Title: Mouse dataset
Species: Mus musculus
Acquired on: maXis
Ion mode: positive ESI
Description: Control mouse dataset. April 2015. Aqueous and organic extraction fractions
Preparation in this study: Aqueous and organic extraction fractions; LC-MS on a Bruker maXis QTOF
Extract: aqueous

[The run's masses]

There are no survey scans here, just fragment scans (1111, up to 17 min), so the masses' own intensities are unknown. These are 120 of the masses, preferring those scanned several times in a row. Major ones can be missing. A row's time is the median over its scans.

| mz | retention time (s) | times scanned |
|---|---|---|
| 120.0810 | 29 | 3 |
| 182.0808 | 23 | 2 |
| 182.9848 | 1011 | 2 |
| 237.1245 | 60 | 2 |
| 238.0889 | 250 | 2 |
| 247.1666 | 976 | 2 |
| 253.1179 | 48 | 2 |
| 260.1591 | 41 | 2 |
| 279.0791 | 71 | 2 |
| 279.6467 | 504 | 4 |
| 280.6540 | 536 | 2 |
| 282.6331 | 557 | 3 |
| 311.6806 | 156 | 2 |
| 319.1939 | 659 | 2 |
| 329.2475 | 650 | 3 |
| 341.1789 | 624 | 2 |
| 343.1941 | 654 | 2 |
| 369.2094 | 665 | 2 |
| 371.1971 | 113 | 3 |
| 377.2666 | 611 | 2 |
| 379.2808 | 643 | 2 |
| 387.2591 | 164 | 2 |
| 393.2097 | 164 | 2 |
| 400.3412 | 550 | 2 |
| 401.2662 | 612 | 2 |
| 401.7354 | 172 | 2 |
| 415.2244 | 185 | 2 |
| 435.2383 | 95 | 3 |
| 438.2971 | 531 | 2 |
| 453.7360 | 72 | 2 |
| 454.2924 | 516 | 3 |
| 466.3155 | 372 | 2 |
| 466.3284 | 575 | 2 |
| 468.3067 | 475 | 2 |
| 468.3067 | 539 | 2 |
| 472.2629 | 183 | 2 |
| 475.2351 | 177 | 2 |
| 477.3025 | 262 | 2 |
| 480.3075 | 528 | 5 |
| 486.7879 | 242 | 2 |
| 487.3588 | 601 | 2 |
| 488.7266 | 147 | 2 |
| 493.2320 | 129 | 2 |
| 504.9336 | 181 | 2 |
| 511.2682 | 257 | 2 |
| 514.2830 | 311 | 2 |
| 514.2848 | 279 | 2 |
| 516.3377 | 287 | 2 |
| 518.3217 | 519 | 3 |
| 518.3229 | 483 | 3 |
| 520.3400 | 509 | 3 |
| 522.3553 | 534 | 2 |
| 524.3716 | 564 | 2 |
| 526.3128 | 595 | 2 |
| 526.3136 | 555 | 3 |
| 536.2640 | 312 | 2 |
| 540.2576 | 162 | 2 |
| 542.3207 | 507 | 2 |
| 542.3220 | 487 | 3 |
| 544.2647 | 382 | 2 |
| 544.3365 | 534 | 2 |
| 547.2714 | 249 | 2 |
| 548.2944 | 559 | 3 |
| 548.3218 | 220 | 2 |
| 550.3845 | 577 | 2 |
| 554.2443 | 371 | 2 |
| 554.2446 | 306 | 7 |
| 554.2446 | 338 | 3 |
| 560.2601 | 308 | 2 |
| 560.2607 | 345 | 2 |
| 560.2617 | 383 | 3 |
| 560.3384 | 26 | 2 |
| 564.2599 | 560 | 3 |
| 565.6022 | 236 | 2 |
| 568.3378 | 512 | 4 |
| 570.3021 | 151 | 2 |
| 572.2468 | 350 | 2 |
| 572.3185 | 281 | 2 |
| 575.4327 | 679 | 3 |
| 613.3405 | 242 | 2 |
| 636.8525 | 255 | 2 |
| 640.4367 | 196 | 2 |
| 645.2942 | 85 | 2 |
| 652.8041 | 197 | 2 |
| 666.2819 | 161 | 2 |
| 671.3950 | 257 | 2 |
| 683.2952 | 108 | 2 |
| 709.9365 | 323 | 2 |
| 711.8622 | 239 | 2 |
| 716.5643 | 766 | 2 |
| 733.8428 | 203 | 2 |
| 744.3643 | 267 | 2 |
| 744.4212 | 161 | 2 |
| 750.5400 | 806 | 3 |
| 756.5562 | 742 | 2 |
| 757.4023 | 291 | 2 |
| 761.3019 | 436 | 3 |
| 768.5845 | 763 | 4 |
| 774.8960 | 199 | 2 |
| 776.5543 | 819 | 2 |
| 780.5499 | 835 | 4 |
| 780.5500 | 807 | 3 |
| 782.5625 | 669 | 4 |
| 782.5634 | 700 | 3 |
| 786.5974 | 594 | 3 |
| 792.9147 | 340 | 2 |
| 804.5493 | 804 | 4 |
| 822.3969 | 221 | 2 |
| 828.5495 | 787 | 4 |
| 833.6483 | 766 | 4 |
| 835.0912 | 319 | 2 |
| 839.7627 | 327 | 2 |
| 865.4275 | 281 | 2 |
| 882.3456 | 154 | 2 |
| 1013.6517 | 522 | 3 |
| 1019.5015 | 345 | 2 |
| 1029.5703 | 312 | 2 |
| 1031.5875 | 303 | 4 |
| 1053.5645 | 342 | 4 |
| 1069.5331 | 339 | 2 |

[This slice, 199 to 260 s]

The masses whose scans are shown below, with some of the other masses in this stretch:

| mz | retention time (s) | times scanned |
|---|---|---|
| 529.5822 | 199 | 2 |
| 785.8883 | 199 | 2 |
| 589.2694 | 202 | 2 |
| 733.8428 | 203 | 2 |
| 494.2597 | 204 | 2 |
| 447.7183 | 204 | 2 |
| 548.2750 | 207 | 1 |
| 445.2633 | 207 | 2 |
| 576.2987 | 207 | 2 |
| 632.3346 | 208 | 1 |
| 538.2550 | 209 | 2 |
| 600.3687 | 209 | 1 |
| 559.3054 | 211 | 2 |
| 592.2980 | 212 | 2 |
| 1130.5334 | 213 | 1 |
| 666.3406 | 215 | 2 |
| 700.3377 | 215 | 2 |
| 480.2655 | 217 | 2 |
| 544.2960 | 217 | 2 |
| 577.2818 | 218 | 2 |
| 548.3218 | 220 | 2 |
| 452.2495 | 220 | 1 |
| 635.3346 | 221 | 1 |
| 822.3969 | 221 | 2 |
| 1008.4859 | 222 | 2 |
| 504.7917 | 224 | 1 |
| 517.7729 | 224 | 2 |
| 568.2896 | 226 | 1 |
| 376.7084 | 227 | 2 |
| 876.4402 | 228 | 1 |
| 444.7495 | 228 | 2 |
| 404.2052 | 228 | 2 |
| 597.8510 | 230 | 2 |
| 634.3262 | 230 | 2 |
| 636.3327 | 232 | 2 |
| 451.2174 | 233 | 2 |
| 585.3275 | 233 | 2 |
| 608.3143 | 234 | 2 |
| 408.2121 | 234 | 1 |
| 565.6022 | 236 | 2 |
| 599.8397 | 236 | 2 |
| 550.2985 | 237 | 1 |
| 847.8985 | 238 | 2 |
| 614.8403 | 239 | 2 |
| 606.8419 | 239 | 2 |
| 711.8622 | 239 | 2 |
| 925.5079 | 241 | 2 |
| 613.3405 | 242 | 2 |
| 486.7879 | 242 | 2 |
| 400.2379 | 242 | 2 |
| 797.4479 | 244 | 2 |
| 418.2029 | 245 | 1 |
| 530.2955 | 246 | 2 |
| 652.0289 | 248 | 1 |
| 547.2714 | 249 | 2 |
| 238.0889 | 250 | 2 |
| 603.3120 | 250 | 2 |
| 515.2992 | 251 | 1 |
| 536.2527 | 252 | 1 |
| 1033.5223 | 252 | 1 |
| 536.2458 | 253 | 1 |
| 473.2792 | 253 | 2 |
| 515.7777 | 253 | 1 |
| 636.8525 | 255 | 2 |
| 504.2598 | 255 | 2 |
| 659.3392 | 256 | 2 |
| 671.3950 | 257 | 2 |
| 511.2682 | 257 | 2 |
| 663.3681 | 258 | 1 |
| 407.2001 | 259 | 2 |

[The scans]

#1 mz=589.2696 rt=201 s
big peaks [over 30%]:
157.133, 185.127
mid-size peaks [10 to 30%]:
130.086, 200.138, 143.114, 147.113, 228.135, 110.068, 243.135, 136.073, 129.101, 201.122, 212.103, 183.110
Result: By mass alone: 130.086 C6H12NO2+. No confident formula. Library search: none.

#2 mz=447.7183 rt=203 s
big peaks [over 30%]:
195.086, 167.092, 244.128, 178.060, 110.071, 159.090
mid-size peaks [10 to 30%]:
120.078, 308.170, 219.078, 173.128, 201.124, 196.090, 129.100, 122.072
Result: By mass alone: 159.090 C10H11N2+. Commonly read as 159.090 (tryptophan immonium), though other structures fit. No confident formula. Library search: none.

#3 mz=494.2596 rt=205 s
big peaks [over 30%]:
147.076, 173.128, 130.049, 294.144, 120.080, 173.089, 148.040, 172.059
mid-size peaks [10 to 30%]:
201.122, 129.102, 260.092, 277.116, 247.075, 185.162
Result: Best ion formula, uncertain: C23H36N5O7+. Estimated probability 0.76.
Assigned peaks:
- 120.080: C8H10N+
- 130.049: C5H8NO3+
- 147.076: C5H11N2O3+
- 172.059: C7H10NO4+
- 173.128: C8H17N2O2+
- 201.122: C9H17N2O3+
- 247.075: C17H11O2+
- 277.116: C14H17N2O4+
- 294.144: C14H20N3O4+

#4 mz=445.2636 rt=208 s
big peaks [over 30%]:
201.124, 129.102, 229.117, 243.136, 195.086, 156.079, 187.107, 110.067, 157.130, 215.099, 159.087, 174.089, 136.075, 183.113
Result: Ion C20H37N4O7+, likely [M+H]+ of C20H36N4O7; structure open. This scan alone may not settle the call. Estimated probability 0.82.
Assigned peaks:
- 136.075: C8H10NO+
- 156.079: C11H10N+
- 159.087: C5H11N4O2+
- 187.107: C8H15N2O3+
- 201.124: C12H15N3+•
- 229.117: C10H17N2O4+
- 243.136: C16H19O2+

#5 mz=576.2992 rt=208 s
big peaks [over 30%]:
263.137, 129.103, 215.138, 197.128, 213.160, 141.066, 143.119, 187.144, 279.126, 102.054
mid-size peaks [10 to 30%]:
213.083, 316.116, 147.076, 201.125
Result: By mass alone: 102.054 C4H8NO2+. No confident formula. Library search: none.

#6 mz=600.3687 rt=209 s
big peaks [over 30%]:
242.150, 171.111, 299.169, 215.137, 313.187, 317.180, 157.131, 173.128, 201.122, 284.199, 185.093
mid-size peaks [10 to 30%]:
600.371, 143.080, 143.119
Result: By mass alone: 143.080 C6H11N2O2+. No confident formula. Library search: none.

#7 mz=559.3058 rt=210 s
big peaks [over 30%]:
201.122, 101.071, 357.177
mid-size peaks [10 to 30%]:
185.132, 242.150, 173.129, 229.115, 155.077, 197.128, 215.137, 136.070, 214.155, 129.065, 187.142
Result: Best ion formula, uncertain: C24H43N6O9+. This scan alone may not settle the call. Estimated probability 0.72.
Assigned peaks:
- 101.071: C4H9N2O+
- 129.065: C5H9N2O2+
- 136.070: C3H10N3O3+
- 173.129: C8H17N2O2+
- 185.132: C14H17+
- 187.142: C9H19N2O2+
- 197.128: C10H17N2O2+
- 201.122: C9H17N2O3+
- 215.137: C10H19N2O3+
- 229.115: C8H15N5O3+•
- 242.150: C11H20N3O3+

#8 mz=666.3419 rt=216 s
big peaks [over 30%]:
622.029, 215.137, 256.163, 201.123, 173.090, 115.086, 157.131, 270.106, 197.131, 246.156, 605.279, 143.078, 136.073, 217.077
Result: By mass alone: 115.086 C5H11N2O+. No confident formula. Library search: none.

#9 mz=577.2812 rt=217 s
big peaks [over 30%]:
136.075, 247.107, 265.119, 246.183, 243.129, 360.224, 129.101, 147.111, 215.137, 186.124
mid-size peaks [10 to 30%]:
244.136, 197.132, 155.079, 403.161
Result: By mass alone: 147.111 C6H15N2O2+. No confident formula. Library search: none.

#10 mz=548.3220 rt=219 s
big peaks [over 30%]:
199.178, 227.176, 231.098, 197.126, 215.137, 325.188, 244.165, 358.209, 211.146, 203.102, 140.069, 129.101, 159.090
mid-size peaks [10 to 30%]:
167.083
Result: Best ion formula, uncertain: C27H50NO8S+. This spectrum alone may not be enough to confirm it. Some main peaks are unassigned, so the spectrum may be mixed.

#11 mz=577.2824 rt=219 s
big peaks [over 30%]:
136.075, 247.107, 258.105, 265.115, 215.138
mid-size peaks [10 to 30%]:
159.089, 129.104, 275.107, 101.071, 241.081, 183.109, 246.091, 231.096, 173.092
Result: By mass alone: 101.071 C4H9N2O+. No confident formula. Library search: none.

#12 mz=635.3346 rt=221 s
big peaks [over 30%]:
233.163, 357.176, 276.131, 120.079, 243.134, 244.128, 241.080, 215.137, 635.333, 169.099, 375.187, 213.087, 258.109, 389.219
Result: No confident formula. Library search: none.

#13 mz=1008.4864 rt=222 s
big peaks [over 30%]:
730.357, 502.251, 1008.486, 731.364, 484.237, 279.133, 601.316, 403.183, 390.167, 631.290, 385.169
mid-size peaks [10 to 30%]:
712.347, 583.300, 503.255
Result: Best ion formula, uncertain: C45H70N9O17+. Estimated probability 0.69.

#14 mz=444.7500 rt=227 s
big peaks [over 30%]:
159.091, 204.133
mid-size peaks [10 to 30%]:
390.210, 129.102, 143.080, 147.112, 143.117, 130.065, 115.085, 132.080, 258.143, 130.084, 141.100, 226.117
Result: By mass alone: 132.080 C9H10N+, 130.065 C9H8N+, 115.085 C5H11N2O+. Commonly read as 130.065 (indole methylene), though other structures fit. No confident formula. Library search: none.

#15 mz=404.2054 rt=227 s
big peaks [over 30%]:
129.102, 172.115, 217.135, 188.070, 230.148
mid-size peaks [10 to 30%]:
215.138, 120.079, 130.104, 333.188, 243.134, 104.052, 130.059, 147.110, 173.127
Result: No confident formula. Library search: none.

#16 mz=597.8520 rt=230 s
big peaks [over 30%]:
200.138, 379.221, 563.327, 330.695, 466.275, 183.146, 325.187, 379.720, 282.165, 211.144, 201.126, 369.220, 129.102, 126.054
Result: No confident formula. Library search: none.

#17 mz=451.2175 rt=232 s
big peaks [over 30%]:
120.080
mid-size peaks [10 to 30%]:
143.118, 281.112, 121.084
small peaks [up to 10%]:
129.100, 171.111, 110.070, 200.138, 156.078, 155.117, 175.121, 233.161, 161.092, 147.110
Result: Ion C21H31N4O7+, likely [M+H]+ of C21H30N4O7; structure open. Estimated probability 0.76.
Assigned peaks:
- 110.070: C5H8N3+
- 120.080: C8H10N+
- 143.118: C7H15N2O+
- 155.117: C8H15N2O+
- 161.092: C6H13N2O3+
- 171.111: C8H15N2O2+
- 175.121: C11H15N2+
- 200.138: C9H18N3O2+
- 281.112: C13H17N2O5+

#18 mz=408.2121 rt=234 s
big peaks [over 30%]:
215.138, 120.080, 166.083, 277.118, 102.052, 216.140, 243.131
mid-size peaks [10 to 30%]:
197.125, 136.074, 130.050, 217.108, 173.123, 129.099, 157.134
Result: Ion C20H30N3O6+, likely [M+H]+ of C20H29N3O6; structure open. Estimated probability 0.80.
Chance of each structure for C20H29N3O6 [M+H]+:
- Glu-Ile-Phe, CCC(C)C(NC(=O)C(N)CCC(=O)O)C(=O)NC(Cc1ccccc1)C(=O)O, p=0.23
- Glu-Leu-Phe, CC(C)CC(NC(=O)C(N)CCC(=O)O)C(=O)NC(Cc1ccccc1)C(=O)O, p=0.09
- Leu-Glu-Phe, CC(C)CC(N)C(=O)NC(CCC(=O)O)C(=O)NC(Cc1ccccc1)C(=O)O, p=0.07
- none of these, p=0.61
Assigned peaks:
- 120.080: C8H10N+
- 130.050: C5H8NO3+
- 136.074: C8H10NO+
- 215.138: C10H19N2O3+
- 217.108: C13H15NO2+•
- 243.131: C11H19N2O4+
- 277.118: C14H17N2O4+

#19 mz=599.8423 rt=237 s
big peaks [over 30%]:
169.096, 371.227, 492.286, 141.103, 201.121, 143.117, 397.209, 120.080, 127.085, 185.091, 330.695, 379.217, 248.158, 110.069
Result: By mass alone: 120.080 C8H10N+. Commonly read as 120.080 (phenylalanine immonium), though other structures fit. No confident formula. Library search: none.

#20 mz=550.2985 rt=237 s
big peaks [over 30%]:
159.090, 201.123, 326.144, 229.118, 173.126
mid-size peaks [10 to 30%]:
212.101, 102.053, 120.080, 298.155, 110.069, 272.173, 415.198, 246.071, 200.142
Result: By mass alone: 159.090 C10H11N2+, 120.080 C8H10N+. Commonly read as 159.090 (tryptophan immonium), 120.080 (phenylalanine immonium), though other structures fit. No confident formula. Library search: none.

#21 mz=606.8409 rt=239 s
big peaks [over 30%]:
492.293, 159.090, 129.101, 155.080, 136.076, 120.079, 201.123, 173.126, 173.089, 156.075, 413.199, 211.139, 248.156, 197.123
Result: By mass alone: 136.076 C8H10NO+. Commonly read as 136.076 (tyrosine immonium), though other structures fit. No confident formula. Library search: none.

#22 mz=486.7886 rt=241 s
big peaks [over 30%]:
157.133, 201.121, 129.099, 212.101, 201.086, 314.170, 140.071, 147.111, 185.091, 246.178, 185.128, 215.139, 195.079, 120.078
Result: By mass alone: 147.111 C6H15N2O2+, 140.071 C7H10NO2+. No confident formula. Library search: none.

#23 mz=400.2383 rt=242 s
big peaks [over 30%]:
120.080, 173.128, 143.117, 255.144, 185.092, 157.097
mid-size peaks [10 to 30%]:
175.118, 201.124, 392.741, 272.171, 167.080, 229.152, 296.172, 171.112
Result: By mass alone: 120.080 C8H10N+. Commonly read as 120.080 (phenylalanine immonium), though other structures fit. No confident formula. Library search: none.

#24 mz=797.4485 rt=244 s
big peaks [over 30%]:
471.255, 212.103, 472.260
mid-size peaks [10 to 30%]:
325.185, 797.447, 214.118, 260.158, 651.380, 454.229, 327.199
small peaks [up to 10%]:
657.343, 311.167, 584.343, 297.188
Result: Best ion formula, uncertain: C35H61N10O11+. Estimated probability 0.75.
Assigned peaks:
- 212.103: C9H14N3O3+
- 214.118: C9H16N3O3+
- 797.447: precursor

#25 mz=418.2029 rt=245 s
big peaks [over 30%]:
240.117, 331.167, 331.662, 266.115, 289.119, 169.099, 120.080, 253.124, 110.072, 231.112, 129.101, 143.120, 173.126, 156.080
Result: By mass alone: 156.080 C11H10N+, 120.080 C8H10N+. Commonly read as 120.080 (phenylalanine immonium), though other structures fit. No confident formula. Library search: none.

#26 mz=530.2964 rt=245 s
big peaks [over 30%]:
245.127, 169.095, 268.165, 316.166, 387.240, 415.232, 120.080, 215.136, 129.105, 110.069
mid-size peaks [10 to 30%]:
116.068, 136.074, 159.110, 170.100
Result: Best ion formula, uncertain: C27H40N5O6+. Estimated probability 0.54.
Assigned peaks:
- 120.080: C8H10N+
- 136.074: C8H10NO+
- 245.127: C14H17N2O2+
- 268.165: C13H22N3O3+
- 415.232: C22H31N4O4+

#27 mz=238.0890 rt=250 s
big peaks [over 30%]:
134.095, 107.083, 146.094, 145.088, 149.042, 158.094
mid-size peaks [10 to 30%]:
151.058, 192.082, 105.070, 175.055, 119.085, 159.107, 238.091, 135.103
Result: Best ion formula, uncertain: C12H16NO2S+. This spectrum alone may not be enough to confirm it. Estimated probability 0.66.
Chance of each structure for C12H15NO2S [M+H]+:
- 2-(3,4-dimethylphenyl)-1,3-thiazolidine-4-carboxylic acid, Cc1ccc(C2NC(C(=O)O)CS2)cc1C, p=0.10
- 2-(3,5-dimethylphenyl)-1,3-thiazolidine-4-carboxylic acid, Cc1cc(C)cc(C2NC(C(=O)O)CS2)c1, p=0.10
- none of these, p=0.80
Assigned peaks:
- 105.070: C8H9+
- 119.085: C9H11+
- 134.095: C9H12N+
- 135.103: C9H13N+•
- 145.088: C10H11N+•
- 149.042: C9H9S+ loss of C3H7NO2
- 192.082: C11H14NS+ loss of CH2O2
- 238.091: precursor

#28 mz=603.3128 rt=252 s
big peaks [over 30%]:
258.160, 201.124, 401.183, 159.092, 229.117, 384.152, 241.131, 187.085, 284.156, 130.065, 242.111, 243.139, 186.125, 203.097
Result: Best ion formula, uncertain: C29H43N6O8+. Estimated probability 0.54.
Assigned peaks:
- 130.065: C9H8N+
- 159.092: C10H11N2+
- 187.085: C11H11N2O+
- 201.124: C12H15N3+•
- 284.156: C8H22N5O6+
- 384.152: C20H22N3O5+
- 401.183: C22H27NO6+•

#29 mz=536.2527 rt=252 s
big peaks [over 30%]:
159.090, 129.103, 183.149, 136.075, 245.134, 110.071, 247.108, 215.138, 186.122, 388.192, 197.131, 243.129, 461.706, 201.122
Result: No confident formula. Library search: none.

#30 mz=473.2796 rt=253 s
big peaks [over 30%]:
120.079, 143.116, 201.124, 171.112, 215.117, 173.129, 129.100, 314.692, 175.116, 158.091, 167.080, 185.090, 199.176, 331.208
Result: By mass alone: 158.091 C6H12N3O2+. No confident formula. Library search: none.

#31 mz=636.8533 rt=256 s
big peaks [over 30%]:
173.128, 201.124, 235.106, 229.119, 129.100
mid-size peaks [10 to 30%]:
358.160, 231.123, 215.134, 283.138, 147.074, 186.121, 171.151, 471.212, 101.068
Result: No confident formula. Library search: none.

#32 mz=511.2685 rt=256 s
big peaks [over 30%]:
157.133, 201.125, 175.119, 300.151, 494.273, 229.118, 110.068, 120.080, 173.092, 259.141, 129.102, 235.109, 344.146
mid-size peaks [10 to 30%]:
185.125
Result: By mass alone: 157.133 C8H17N2O+, 120.080 C8H10N+. Commonly read as 120.080 (phenylalanine immonium), though other structures fit. No confident formula. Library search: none.

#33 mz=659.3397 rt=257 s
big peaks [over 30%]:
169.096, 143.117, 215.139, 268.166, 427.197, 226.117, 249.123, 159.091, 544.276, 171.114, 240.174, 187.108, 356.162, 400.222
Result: Ion C32H47N6O9+, likely [M+H]+ of C32H46N6O9; structure open. This scan alone may not settle the call. Estimated probability 0.80.
Chance of each structure for C32H46N6O9 [M+H]+:
- CC(NC(=O)C1CCCN1C(=O)C(Cc1ccccc1)NC(=O)C(N)CCC(=O)O)C(=O)NC(C(=O)N1CCCC1C(=O)O)C(C)C (in silico), p=0.16
- none of these, p=0.84
Assigned peaks:
- 143.117: C7H15N2O+
- 159.091: C10H11N2+
- 169.096: C8H13N2O2+
- 187.108: C8H15N2O3+
- 215.139: C10H19N2O3+
- 226.117: C10H16N3O3+
- 240.174: C17H22N+
- 249.123: C13H17N2O3+

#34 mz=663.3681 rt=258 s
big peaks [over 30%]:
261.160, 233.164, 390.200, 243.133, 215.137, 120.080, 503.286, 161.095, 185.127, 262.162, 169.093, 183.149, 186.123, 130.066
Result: By mass alone: 120.080 C8H10N+. Commonly read as 120.080 (phenylalanine immonium), though other structures fit. No confident formula. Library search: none.

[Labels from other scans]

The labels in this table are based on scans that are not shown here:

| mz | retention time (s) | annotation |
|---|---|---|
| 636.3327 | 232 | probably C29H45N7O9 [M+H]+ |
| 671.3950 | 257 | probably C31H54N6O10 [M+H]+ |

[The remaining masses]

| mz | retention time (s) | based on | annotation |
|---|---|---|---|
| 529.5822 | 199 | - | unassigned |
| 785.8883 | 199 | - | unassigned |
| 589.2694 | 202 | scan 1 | unassigned |
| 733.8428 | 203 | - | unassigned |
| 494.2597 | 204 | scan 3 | tentatively C23H36N5O7+ |
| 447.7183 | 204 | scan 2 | unassigned |
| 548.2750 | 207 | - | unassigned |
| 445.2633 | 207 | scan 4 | probably C20H36N4O7 [M+H]+ |
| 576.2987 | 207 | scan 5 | unassigned |
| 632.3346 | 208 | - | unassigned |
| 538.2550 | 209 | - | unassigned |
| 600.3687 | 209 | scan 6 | unassigned |
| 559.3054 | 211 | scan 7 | tentatively C24H43N6O9+ |
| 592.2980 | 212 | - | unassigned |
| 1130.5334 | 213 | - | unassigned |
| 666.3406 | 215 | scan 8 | unassigned |
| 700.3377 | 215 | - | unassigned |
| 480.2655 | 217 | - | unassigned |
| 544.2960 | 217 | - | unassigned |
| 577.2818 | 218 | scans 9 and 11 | unassigned |
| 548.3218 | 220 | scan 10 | tentatively C27H50NO8S+ (the spectrum may be mixed) |
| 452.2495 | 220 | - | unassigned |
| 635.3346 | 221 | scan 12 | unassigned |
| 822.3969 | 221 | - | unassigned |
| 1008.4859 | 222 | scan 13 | tentatively C45H70N9O17+ |
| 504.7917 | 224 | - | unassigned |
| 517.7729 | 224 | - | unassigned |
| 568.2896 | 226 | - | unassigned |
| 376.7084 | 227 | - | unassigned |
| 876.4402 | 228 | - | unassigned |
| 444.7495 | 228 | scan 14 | unassigned |
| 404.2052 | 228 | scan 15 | unassigned |
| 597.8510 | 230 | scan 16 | unassigned |
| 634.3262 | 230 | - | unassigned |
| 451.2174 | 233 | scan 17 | probably C21H30N4O7 [M+H]+ |
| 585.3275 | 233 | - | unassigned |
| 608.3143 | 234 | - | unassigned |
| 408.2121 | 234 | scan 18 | probably C20H29N3O6 [M+H]+ |
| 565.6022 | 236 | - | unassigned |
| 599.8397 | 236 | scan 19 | unassigned |
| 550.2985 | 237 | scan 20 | unassigned |
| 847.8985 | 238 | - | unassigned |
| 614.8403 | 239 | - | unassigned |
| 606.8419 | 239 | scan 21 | unassigned |
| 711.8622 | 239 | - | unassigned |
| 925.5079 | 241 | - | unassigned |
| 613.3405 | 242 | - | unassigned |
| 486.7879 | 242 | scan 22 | unassigned |
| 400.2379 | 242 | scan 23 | unassigned |
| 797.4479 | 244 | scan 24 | tentatively C35H61N10O11+ |
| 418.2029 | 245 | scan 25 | unassigned |
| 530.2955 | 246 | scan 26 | tentatively C27H40N5O6+ |
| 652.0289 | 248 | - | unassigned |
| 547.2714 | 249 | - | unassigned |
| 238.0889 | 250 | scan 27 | tentatively C12H16NO2S+ |
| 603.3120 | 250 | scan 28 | tentatively C29H43N6O8+ |
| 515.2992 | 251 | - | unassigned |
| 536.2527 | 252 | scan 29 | unassigned |
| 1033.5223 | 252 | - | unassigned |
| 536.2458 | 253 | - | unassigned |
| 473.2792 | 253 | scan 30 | unassigned |
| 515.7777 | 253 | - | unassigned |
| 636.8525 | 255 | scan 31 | unassigned |
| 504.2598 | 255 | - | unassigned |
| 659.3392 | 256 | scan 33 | probably C32H46N6O9 [M+H]+ |
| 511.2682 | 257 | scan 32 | unassigned |
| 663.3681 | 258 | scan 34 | unassigned |
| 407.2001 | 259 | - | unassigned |